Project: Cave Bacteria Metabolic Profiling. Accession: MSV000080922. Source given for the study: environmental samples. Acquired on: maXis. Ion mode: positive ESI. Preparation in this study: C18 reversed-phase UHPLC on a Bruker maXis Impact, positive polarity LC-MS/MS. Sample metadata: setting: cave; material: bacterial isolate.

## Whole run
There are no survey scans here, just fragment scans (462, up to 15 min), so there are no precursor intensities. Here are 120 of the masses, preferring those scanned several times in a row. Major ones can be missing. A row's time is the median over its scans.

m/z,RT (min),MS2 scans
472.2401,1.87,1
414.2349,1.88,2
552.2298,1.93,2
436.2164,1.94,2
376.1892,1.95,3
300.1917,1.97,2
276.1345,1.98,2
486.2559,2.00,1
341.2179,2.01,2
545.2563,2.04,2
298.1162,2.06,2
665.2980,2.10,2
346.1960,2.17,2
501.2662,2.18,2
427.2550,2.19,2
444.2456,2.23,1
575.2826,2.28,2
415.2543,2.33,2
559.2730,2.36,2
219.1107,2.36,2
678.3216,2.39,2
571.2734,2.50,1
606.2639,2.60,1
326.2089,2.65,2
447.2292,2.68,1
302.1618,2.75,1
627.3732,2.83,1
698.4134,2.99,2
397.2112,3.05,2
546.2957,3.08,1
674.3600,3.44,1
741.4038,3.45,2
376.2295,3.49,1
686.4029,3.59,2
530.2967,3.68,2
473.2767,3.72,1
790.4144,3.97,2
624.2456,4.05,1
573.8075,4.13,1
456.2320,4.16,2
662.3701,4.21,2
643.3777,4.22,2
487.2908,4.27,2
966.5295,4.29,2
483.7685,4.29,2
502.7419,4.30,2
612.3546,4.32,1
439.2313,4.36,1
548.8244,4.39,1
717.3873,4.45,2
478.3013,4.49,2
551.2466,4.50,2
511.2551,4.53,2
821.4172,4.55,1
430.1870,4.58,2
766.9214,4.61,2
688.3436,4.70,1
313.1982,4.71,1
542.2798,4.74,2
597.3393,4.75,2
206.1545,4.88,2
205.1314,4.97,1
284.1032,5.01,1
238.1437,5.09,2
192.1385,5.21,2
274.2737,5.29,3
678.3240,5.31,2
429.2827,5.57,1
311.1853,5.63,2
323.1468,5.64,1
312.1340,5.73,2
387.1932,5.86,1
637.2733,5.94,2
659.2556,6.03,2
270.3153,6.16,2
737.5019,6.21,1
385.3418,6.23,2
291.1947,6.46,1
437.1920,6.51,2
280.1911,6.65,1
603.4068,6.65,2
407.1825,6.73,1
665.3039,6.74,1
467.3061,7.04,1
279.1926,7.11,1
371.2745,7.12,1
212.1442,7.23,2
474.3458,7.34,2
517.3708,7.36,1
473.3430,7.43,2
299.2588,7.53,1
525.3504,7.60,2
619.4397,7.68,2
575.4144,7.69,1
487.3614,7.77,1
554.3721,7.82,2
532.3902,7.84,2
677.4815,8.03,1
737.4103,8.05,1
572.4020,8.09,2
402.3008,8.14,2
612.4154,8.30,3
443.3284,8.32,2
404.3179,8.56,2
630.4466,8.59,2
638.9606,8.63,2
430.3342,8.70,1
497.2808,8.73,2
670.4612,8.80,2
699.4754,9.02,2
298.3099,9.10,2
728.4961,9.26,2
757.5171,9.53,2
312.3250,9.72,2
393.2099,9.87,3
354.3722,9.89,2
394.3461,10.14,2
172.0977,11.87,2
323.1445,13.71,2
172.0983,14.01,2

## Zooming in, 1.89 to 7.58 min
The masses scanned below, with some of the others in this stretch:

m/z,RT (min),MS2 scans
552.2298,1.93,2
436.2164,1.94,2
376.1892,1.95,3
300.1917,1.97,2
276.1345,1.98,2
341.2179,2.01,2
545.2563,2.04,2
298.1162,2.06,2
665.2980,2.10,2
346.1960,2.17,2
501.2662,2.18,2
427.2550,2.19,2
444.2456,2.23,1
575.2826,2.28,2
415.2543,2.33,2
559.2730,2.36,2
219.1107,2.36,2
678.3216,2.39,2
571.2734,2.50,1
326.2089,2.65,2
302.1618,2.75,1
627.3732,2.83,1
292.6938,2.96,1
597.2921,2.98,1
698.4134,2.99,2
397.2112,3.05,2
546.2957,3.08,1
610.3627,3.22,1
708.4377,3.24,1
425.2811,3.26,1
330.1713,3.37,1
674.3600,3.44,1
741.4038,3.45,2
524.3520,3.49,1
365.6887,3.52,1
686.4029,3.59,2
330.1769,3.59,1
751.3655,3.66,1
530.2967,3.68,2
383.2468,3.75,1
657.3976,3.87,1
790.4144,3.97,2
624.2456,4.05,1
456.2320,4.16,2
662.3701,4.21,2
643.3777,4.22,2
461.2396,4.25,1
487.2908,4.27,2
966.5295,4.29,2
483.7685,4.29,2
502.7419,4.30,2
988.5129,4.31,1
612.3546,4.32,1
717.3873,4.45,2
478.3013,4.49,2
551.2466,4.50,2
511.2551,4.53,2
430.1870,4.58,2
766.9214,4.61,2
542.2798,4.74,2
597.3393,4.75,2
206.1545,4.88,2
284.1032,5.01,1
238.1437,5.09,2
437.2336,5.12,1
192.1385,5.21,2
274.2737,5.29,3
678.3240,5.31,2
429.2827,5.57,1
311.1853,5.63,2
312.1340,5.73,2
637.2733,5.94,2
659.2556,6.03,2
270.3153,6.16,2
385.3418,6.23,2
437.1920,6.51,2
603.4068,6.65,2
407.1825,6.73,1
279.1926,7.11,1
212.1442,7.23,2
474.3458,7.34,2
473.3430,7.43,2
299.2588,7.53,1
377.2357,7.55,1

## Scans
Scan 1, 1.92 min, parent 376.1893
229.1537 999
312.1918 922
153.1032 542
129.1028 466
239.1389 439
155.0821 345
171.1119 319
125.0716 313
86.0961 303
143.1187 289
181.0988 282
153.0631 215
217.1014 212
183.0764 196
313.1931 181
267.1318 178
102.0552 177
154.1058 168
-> Ion C19H26N3O5+, likely [M+H]+ of C19H25N3O5; structure open. A better scan would help confirm this.
Fragment ions:
86.0961 C5H12N+
102.0552 C4H8NO2+
125.0716 C6H9N2O+
129.1028 C6H13N2O+
143.1187 C7H15N2O+
153.1032 C8H13N2O+
155.0821 C7H11N2O2+
171.1119 C8H15N2O2+
181.0988 C9H13N2O2+
183.0764 C8H11N2O3+
217.1014 C17H13+
229.1537 C11H21N2O3+
239.1389 C12H19N2O3+
267.1318 C13H19N2O4+
Ranked candidates for C19H25N3O5 [M+H]+:
Pro-Tyr-Pro, O=C(NC(Cc1ccc(O)cc1)C(=O)N1CCCC1C(=O)O)C1CCCN1, p=0.45
Tyr-Pro-Pro, NC(Cc1ccc(O)cc1)C(=O)N1CCCC1C(=O)N1CCCC1C(=O)O, p=0.06
not listed, p=0.49

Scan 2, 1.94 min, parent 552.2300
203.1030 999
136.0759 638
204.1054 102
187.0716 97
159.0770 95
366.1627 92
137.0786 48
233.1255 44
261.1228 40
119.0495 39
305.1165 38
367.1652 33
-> Tentatively CC(NC(=O)C(N)CC(=O)O)C(=O)NC(Cc1ccc(O)cc1)C(=O)N1CCCC1C(=O)NC(CO)C(=O)O or a related isomer (C24H33N5O10, [M+H]+).
Fragment ions:
136.0759 C8H10NO+
159.0770 C6H11N2O3+
187.0716 C7H11N2O4+
203.1030 C8H15N2O4+
233.1255 C8H17N4O4+

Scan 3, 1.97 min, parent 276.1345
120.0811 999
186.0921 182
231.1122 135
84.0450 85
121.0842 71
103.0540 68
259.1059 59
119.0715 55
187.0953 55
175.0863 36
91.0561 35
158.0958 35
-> Tentatively Cyclo(S-Phe-S-Gln), NC(=O)CCC1NC(=O)C(Cc2ccccc2)NC1=O or a related isomer (C14H17N3O3, [M+H]+). Likely class: Carboxylic acids and derivatives.
Fragment ions:
84.0450 C4H6NO+
103.0540 C8H7+
119.0715 C5H11O3+
120.0811 C8H10N+
186.0921 C12H12NO+ (C2H6N2O2 lost)
231.1122 C13H15N2O2+ (CH3NO lost)
259.1059 C14H15N2O3+ (NH3 lost)

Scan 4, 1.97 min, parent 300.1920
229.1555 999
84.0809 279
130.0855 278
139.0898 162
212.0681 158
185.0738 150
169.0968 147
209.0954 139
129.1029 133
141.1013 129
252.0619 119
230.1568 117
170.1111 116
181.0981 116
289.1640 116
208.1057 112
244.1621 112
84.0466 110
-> Ion C14H26N3O4+, likely [M+H]+ of C14H25N3O4; structure open. A better scan would help confirm this.
Fragment ions:
84.0809 C5H10N+
129.1029 C6H13N2O+
130.0855 C6H12NO2+
141.1013 C7H13N2O+
169.0968 C8H13N2O2+
181.0981 C9H13N2O2+
229.1555 C11H21N2O3+ (C3H5NO lost)
Ranked candidates for C14H25N3O4 [M+H]+:
Ala-Pro-Ile, CCC(C)C(NC(=O)C1CCCN1C(=O)C(C)N)C(=O)O, p=0.23
Ala-Pro-Leu, CC(C)CC(NC(=O)C1CCCN1C(=O)C(C)N)C(=O)O, p=0.09
not listed, p=0.68

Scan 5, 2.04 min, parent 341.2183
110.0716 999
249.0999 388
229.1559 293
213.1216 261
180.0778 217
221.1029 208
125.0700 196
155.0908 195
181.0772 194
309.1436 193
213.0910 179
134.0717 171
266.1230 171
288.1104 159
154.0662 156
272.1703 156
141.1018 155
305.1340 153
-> No formula scored well. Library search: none.

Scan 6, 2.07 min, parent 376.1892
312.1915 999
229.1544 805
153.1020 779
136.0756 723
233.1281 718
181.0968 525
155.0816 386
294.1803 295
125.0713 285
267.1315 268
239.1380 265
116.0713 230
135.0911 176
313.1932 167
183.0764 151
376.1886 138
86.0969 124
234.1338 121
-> Ion formula probably C19H26N3O5+. A better scan would help confirm this.
Fragment ions:
86.0969 C5H12N+
116.0713 C5H10NO2+
125.0713 C6H9N2O+
135.0911 C8H11N2+
136.0756 C8H10NO+
153.1020 C8H13N2O+
155.0816 C7H11N2O2+
181.0968 C9H13N2O2+
183.0764 C8H11N2O3+
229.1544 C11H21N2O3+
233.1281 C13H17N2O2+
239.1380 C12H19N2O3+
267.1315 C13H19N2O4+
294.1803 C15H24N3O3+ (C4H2O2 lost)
376.1886 C19H26N3O5+ precursor

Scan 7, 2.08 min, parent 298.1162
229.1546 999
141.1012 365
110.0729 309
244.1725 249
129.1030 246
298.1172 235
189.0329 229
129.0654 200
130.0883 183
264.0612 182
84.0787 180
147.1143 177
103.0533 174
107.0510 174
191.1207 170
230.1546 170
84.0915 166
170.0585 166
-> Comes out with scan 3, and the two masses fit one molecule, C14H17N3O3, as [M+H]+ there and [M+Na]+ here. So this ion is probably C14H17N3NaO3+.

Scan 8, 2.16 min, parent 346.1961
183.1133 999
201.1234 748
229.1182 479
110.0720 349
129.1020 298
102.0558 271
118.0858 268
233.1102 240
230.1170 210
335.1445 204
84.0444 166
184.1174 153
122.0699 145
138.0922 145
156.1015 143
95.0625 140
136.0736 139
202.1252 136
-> Ion formula probably C15H28N3O6+.
Fragment ions:
84.0444 C4H6NO+
102.0558 C4H8NO2+
110.0720 C5H8N3+
118.0858 C5H12NO2+
122.0699 C6H8N3+
129.1020 C6H13N2O+
138.0922 C8H12NO+
156.1015 C8H14NO2+
183.1133 C9H15N2O2+
201.1234 C9H17N2O3+
229.1182 C10H17N2O4+
230.1170 C14H16NO2+
Ranked candidates for C15H27N3O6 [M+H]+:
Glu-Val-Val, CC(C)C(NC(=O)C(NC(=O)C(N)CCC(=O)O)C(C)C)C(=O)O, p=0.19
Leu-Asp-Val, CC(C)CC(N)C(=O)NC(CC(=O)O)C(=O)NC(C(=O)O)C(C)C, p=0.08
Asp-Ile-Val, CCC(C)C(NC(=O)C(N)CC(=O)O)C(=O)NC(C(=O)O)C(C)C, p=0.04
Ile-Asp-Val, CCC(C)C(N)C(=O)NC(CC(=O)O)C(=O)NC(C(=O)O)C(C)C, p=0.04
not listed, p=0.65

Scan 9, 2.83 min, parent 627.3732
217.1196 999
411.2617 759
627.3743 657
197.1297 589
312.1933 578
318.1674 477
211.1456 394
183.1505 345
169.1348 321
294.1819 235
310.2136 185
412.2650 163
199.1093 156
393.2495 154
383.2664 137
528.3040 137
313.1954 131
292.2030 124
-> Tentatively CCC(C)C(NC(=O)C1CCCN1C(=O)C(N)C(C)C)C(=O)NC(C(=O)N1CCCC1C(=O)NC(C(=O)O)C(C)O)C(C)O or a related isomer (C29H50N6O9, [M+H]+). Likely class: Polypeptides.
Fragment ions:
169.1348 C9H17N2O+
183.1505 C10H19N2O+
197.1297 C10H17N2O2+
199.1093 C9H15N2O3+
211.1456 C11H19N2O2+
294.1819 C15H24N3O3+
528.3040 C24H42N5O8+ (C5H9NO lost)
627.3743 C29H51N6O9+ precursor
Ranked candidates for C29H50N6O9 [M+H]+:
CCC(C)C(NC(=O)C1CCCN1C(=O)C(N)C(C)C)C(=O)NC(C(=O)N1CCCC1C(=O)NC(C(=O)O)C(C)O)C(C)O, p=0.38
CC(C)CC(NC(=O)C1CCCN1C(=O)C(N)C(C)C)C(=O)NC(C(=O)N1CCCC1C(=O)NC(C(=O)O)C(C)O)C(C)O (in silico), p=0.04
not listed, p=0.58

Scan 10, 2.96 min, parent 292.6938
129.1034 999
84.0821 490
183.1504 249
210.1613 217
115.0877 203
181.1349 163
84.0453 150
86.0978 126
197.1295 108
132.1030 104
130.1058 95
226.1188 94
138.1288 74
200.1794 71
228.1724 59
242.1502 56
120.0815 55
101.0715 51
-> Small ions: 86.0978 C5H12N+, 84.0821 C5H10N+, 84.0453 C4H6NO+. No formula scored well. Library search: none.

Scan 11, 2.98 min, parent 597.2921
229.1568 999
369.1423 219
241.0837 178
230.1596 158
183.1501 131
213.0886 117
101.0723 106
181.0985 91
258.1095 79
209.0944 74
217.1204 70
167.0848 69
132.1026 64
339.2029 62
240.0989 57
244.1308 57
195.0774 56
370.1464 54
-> Ion C26H41N6O10+, likely [M+H]+ of C26H40N6O10; structure open. A better scan would help confirm this.
Fragment ions:
101.0723 C4H9N2O+
132.1026 C6H14NO2+
167.0848 C13H11+
181.0985 C9H13N2O2+
183.1501 C10H19N2O+
195.0774 C9H11N2O3+
240.0989 C10H14N3O4+
258.1095 C10H16N3O5+
369.1423 C15H21N4O7+

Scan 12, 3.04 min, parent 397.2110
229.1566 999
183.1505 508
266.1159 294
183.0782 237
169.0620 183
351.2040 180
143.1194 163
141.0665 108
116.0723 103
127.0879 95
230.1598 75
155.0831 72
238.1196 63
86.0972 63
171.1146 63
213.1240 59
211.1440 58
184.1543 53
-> Ion C18H29N4O6+, likely [M+H]+ of C18H28N4O6; structure open. A better scan would help confirm this.
Fragment ions:
86.0972 C5H12N+
116.0723 C5H10NO2+
127.0879 C6H11N2O+
141.0665 C6H9N2O2+
143.1194 C7H15N2O+
155.0831 C7H11N2O2+
169.0620 C7H9N2O3+
171.1146 C8H15N2O2+
183.0782 C8H11N2O3+
183.1505 C10H19N2O+
211.1440 C11H19N2O2+
213.1240 C10H17N2O3+
238.1196 C11H16N3O3+
351.2040 C17H27N4O4+ (CH2O2 lost)

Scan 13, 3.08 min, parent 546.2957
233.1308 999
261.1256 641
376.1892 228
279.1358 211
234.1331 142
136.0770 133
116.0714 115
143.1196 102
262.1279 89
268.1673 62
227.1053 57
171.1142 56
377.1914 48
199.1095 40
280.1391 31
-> Tentatively CC(N)C(=O)NC(C(=O)N1CCCC1C(=O)NC(Cc1ccc(O)cc1)C(=O)N1CCCC1C(=O)O)C(C)C or a related isomer (C27H39N5O7, [M+H]+). Likely class: Polypeptides.
Fragment ions:
116.0714 C5H10NO2+
136.0770 C8H10NO+
143.1196 C7H15N2O+
171.1142 C8H15N2O2+

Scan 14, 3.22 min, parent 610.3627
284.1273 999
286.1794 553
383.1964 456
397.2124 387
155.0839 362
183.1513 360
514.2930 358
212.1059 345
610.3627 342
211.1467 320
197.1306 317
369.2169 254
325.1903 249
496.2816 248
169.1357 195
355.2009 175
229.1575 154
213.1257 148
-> Ion C28H48N7O8+, likely [M+H]+ of C28H47N7O8; structure open.
Fragment ions:
155.0839 C12H11+
169.1357 C9H17N2O+
183.1513 C10H19N2O+
212.1059 C14H14NO+
383.1964 C17H27N4O6+
397.2124 C18H29N4O6+
496.2816 C23H38N5O7+
610.3627 C28H48N7O8+ precursor

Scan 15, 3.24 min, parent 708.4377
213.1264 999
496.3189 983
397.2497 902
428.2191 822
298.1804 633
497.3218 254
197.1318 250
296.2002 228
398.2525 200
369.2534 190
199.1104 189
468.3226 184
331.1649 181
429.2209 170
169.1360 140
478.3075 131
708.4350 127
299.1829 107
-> [M+H]+ of C34H57N7O9; probably CC(C)C(NC(=O)C(NC(=O)C1CCCN1C(=O)C(N)C(C)O)C(C)C)C(=O)NC(C(=O)N1CCCC1C(=O)N1CCCC1C(=O)O)C(C)C or a near isomer. Likely class: Polypeptides. A better scan would help confirm this.
Fragment ions:
197.1318 C15H17+
213.1264 C15H17O+
397.2497 C24H33N2O3+
708.4350 C34H58N7O9+ precursor

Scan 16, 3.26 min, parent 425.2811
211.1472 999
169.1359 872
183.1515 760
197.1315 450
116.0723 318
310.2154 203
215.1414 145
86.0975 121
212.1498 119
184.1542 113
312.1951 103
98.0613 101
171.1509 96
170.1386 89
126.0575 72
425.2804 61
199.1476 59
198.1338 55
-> Ion C21H37N4O5+, likely [M+H]+ of C21H36N4O5; structure open. A better scan would help confirm this.
Fragment ions:
86.0975 C5H12N+
98.0613 C5H8NO+
116.0723 C5H10NO2+
171.1509 C9H19N2O+
183.1515 C10H19N2O+
197.1315 C15H17+
199.1476 C15H19+
211.1472 C16H19+
425.2804 C21H37N4O5+ precursor
Ranked candidates for C21H36N4O5 [M+H]+:
CC(C)CC(N)C(=O)N1CCCC1C(=O)NC(C(=O)N1CCCC1C(=O)O)C(C)C (in silico), p=0.12
CCC(C)C(N)C(=O)N1CCCC1C(=O)NC(C(=O)N1CCCC1C(=O)O)C(C)C (in silico), p=0.04
not listed, p=0.84

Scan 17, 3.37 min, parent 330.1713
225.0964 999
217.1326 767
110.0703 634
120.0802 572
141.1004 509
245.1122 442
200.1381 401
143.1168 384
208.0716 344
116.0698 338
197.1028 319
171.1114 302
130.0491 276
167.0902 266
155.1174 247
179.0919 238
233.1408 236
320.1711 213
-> Small ions: 116.0698 C5H10NO2+. No formula scored well. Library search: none.

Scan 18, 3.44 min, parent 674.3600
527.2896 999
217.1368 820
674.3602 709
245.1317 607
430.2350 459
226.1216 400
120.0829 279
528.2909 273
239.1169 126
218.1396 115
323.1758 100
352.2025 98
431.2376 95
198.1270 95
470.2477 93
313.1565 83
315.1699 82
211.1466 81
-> No formula scored well. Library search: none.

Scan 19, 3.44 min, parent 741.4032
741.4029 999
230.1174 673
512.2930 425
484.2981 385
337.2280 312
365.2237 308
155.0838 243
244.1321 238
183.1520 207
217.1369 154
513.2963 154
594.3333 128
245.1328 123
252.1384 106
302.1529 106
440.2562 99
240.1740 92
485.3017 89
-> Tentatively CCC(C)C(NC(=O)C1CCCN1C(=O)CNC(=O)C1CCCN1C(=O)C(N)Cc1ccccc1)C(=O)N1CCCC1C(=O)NC(CC(N)=O)C(=O)O or a related isomer (C36H52N8O9, [M+H]+).
Fragment ions:
155.0838 C12H11+
240.1740 C17H22N+
252.1384 C17H18NO+
Ranked candidates for C36H52N8O9 [M+H]+:
CCC(C)C(NC(=O)C1CCCN1C(=O)CNC(=O)C1CCCN1C(=O)C(N)Cc1ccccc1)C(=O)N1CCCC1C(=O)NC(CC(N)=O)C(=O)O, p=0.15
not listed, p=0.85

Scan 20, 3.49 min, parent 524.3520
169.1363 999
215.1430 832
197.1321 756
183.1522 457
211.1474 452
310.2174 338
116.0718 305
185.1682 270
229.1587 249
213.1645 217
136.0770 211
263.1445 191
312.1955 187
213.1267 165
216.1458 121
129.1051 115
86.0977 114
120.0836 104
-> Small ions: 116.0718 C5H10NO2+, 86.0977 C5H12N+. No formula scored well. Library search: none.

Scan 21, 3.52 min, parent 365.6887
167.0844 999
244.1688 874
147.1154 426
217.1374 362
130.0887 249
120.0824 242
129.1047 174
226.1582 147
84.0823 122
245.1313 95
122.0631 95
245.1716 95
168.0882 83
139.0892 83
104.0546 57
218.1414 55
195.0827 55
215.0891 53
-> Small ions: 84.0823 C5H10N+. No formula scored well. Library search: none.

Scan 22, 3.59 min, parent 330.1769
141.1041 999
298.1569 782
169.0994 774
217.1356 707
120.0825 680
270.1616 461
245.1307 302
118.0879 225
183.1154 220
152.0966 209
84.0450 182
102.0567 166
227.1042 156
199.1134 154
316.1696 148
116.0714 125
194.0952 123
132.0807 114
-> Small ions: 141.1041 C7H13N2O+, 118.0879 C5H12NO2+, 116.0714 C5H10NO2+, 102.0567 C4H8NO2+, 84.0450 C4H6NO+. No formula scored well. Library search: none.

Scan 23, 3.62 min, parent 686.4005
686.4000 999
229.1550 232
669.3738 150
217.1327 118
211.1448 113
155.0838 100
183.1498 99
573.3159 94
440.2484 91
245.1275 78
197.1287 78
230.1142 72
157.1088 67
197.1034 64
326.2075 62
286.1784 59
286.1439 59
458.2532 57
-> Tentatively CCC(C)C(NC(=O)C1CCCN1C(=O)C(Cc1ccccc1)NC(=O)C1CCCN1C(=O)CNC(=O)C(N)CCCNC(=N)N)C(=O)O or a related isomer (C33H51N9O7, [M+H]+). Likely class: Polypeptides.
Fragment ions:
155.0838 C12H11+
157.1088 C6H13N4O+
183.1498 C10H19N2O+
197.1287 C10H17N2O2+
211.1448 C11H19N2O2+
217.1327 C13H17N2O+
229.1550 C11H21N2O3+
669.3738 C33H49N8O7+ (NH3 lost)
686.4000 C33H52N9O7+ precursor
Ranked candidates for C33H51N9O7 [M+H]+:
CCC(C)C(NC(=O)C1CCCN1C(=O)C(Cc1ccccc1)NC(=O)C1CCCN1C(=O)CNC(=O)C(N)CCCNC(=N)N)C(=O)O, p=0.26
not listed, p=0.74

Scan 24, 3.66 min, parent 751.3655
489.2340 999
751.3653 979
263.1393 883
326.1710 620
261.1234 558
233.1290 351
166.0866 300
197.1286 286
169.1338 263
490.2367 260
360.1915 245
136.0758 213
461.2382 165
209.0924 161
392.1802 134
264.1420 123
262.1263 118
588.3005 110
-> [M+H]+ of C38H50N6O10; probably CC(C)C(NC(=O)C1CCCN1C(=O)C(N)Cc1ccc(O)cc1)C(=O)NC(CCC(=O)O)C(=O)N1CCCC1C(=O)NC(Cc1ccccc1)C(=O)O or a near isomer. Likely class: Carboxylic acids and derivatives.
Fragment ions:
136.0758 C8H10NO+
166.0866 C9H12NO2+
169.1338 C9H17N2O+
197.1286 C10H17N2O2+
209.0924 C10H13N2O3+
233.1290 C13H17N2O2+
261.1234 C14H17N2O3+
263.1393 C14H19N2O3+
751.3653 C38H51N6O10+ precursor

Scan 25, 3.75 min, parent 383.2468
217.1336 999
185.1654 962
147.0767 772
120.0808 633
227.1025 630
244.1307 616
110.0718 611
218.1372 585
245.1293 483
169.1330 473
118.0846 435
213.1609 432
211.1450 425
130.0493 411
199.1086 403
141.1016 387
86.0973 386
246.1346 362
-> Small ions: 118.0846 C5H12NO2+, 86.0973 C5H12N+. No formula scored well. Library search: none.

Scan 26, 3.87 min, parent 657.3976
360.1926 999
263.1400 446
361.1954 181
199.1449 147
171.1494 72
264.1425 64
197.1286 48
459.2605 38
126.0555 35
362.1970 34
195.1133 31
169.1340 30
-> [M+H]+ of C34H52N6O7; probably CC(C)C(N)C(=O)NC(C(=O)NC(C(=O)N1CCCC1C(=O)N1CCCC1C(=O)NC(Cc1ccccc1)C(=O)O)C(C)C)C(C)C or a near isomer.
Fragment ions:
171.1494 C9H19N2O+
197.1286 C10H17N2O2+
199.1449 C10H19N2O2+
263.1400 C14H19N2O3+

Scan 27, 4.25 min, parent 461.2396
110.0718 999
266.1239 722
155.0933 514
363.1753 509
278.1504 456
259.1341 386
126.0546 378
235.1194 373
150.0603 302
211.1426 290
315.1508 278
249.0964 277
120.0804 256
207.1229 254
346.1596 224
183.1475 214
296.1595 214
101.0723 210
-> Small ions: 101.0723 C4H9N2O+. No formula scored well. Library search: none.

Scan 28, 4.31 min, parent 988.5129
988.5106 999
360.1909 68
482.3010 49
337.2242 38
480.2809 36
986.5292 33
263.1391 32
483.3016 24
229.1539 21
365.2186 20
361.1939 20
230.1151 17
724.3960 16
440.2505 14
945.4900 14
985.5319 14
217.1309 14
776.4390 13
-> No formula scored well. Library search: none.

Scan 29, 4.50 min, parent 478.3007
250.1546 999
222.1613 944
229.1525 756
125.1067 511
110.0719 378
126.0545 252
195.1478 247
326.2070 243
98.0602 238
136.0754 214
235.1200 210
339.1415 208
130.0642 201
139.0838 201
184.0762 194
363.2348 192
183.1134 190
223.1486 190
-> Ion C24H40N5O5+, likely [M+H]+ of C24H39N5O5; structure open. A better scan would help confirm this.
Fragment ions:
98.0602 C5H8NO+
110.0719 C5H8N3+
125.1067 C7H13N2+
126.0545 C6H8NO2+
130.0642 C9H8N+
136.0754 C8H10NO+
183.1134 C9H15N2O2+
184.0762 C12H10NO+
222.1613 C12H20N3O+
223.1486 C17H19+
229.1525 C11H21N2O3+
235.1200 C11H15N4O2+
250.1546 C13H20N3O2+
326.2070 C16H28N3O4+

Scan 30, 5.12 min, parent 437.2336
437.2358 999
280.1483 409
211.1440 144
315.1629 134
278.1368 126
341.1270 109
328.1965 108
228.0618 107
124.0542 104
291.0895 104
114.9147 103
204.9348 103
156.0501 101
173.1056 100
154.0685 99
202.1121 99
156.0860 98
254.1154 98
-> No formula scored well. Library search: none.

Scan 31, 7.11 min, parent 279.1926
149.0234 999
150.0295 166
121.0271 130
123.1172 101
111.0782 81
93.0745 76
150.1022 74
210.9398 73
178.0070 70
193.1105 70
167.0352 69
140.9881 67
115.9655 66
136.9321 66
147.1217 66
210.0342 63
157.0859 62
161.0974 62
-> Tentative formulas, best first: C17H27O3+ 0.15. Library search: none.

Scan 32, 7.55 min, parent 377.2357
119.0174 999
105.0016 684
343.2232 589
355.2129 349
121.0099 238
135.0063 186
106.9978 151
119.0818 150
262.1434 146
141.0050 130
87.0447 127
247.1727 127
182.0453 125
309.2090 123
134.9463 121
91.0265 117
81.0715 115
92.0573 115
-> Small ions: 87.0447 C4H7O2+, 81.0715 C6H9+. No formula scored well. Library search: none.

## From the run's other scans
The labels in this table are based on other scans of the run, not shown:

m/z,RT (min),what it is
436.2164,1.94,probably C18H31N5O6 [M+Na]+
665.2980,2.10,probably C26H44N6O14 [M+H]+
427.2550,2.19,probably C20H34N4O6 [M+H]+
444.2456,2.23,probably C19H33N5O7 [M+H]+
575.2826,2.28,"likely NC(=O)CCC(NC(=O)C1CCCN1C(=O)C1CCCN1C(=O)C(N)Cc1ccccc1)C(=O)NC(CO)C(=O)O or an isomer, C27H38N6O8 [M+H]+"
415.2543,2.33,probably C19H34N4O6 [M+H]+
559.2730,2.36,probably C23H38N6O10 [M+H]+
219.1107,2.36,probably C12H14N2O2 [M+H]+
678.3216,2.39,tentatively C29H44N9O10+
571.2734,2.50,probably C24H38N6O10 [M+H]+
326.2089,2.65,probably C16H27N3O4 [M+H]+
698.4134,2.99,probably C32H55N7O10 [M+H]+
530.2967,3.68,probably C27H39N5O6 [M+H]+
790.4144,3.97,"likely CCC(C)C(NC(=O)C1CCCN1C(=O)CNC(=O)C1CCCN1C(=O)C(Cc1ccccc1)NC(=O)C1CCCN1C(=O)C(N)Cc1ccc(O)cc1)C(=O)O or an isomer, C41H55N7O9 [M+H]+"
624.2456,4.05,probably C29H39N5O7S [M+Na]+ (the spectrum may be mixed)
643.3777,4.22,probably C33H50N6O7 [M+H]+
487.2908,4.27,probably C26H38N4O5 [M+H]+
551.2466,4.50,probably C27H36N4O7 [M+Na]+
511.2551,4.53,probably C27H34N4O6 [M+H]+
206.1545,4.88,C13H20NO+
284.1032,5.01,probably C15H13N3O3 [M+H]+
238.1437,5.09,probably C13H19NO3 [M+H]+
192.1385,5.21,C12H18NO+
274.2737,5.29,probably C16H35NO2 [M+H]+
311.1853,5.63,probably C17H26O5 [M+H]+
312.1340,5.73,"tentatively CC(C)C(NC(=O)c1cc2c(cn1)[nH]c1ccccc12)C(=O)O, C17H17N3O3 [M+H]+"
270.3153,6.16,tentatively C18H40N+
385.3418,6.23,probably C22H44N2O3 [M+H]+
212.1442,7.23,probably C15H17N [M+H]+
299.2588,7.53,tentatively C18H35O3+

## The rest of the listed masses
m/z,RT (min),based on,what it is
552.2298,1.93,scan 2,"tentatively CC(NC(=O)C(N)CC(=O)O)C(=O)NC(Cc1ccc(O)cc1)C(=O)N1CCCC1C(=O)NC(CO)C(=O)O or an isomer, C24H33N5O10 [M+H]+"
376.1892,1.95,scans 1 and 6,probably C19H25N3O5 [M+H]+
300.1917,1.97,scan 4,probably C14H25N3O4 [M+H]+
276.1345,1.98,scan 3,"tentatively Cyclo(S-Phe-S-Gln) or an isomer, C14H17N3O3 [M+H]+"
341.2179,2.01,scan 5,no label
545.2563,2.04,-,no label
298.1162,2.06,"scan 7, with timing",probably [M+Na]+ of the molecule that gives 276.1345 (tentatively Cyclo(S-Phe-S-Gln) or an isomer)
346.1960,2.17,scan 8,tentatively C15H28N3O6+
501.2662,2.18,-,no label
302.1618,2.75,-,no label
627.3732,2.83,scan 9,"tentatively CCC(C)C(NC(=O)C1CCCN1C(=O)C(N)C(C)C)C(=O)NC(C(=O)N1CCCC1C(=O)NC(C(=O)O)C(C)O)C(C)O or an isomer, C29H50N6O9 [M+H]+"
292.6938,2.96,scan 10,no label
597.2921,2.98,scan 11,probably C26H40N6O10 [M+H]+
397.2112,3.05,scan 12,probably C18H28N4O6 [M+H]+
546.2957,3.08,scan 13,"tentatively CC(N)C(=O)NC(C(=O)N1CCCC1C(=O)NC(Cc1ccc(O)cc1)C(=O)N1CCCC1C(=O)O)C(C)C or an isomer, C27H39N5O7 [M+H]+"
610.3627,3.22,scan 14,probably C28H47N7O8 [M+H]+
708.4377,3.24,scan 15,"likely CC(C)C(NC(=O)C(NC(=O)C1CCCN1C(=O)C(N)C(C)O)C(C)C)C(=O)NC(C(=O)N1CCCC1C(=O)N1CCCC1C(=O)O)C(C)C or an isomer, C34H57N7O9 [M+H]+"
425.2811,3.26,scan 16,probably C21H36N4O5 [M+H]+
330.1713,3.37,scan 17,no label
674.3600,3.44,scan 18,no label
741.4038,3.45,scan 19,"tentatively CCC(C)C(NC(=O)C1CCCN1C(=O)CNC(=O)C1CCCN1C(=O)C(N)Cc1ccccc1)C(=O)N1CCCC1C(=O)NC(CC(N)=O)C(=O)O or an isomer, C36H52N8O9 [M+H]+"
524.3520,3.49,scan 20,no label
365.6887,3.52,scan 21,no label
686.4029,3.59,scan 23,"tentatively CCC(C)C(NC(=O)C1CCCN1C(=O)C(Cc1ccccc1)NC(=O)C1CCCN1C(=O)CNC(=O)C(N)CCCNC(=N)N)C(=O)O or an isomer, C33H51N9O7 [M+H]+"
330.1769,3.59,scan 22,no label
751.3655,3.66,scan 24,"likely CC(C)C(NC(=O)C1CCCN1C(=O)C(N)Cc1ccc(O)cc1)C(=O)NC(CCC(=O)O)C(=O)N1CCCC1C(=O)NC(Cc1ccccc1)C(=O)O or an isomer, C38H50N6O10 [M+H]+"
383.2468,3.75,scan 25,no label
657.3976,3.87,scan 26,"likely CC(C)C(N)C(=O)NC(C(=O)NC(C(=O)N1CCCC1C(=O)N1CCCC1C(=O)NC(Cc1ccccc1)C(=O)O)C(C)C)C(C)C or an isomer, C34H52N6O7 [M+H]+"
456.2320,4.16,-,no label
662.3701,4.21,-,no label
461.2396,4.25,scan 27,no label
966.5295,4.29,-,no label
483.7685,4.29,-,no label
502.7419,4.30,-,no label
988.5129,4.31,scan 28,no label
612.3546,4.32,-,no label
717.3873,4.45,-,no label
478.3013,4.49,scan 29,probably C24H39N5O5 [M+H]+
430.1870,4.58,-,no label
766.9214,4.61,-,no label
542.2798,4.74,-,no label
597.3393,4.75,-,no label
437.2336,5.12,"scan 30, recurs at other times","no label (perhaps background, or a peak's tail)"
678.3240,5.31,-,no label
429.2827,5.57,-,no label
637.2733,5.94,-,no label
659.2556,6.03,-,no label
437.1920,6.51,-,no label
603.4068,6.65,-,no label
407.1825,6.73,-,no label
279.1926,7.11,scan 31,no label
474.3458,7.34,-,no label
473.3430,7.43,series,"likely a PEG-type polymer or detergent, in a series 44.026 Da apart in neutral mass"
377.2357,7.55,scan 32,no label

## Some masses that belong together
- At 1.98 min, 2 masses probably come from one molecule, tentatively Cyclo(S-Phe-S-Gln) or an isomer (C14H17N3O3): 276.1345 [M+H]+ and 298.1162 [M+Na]+.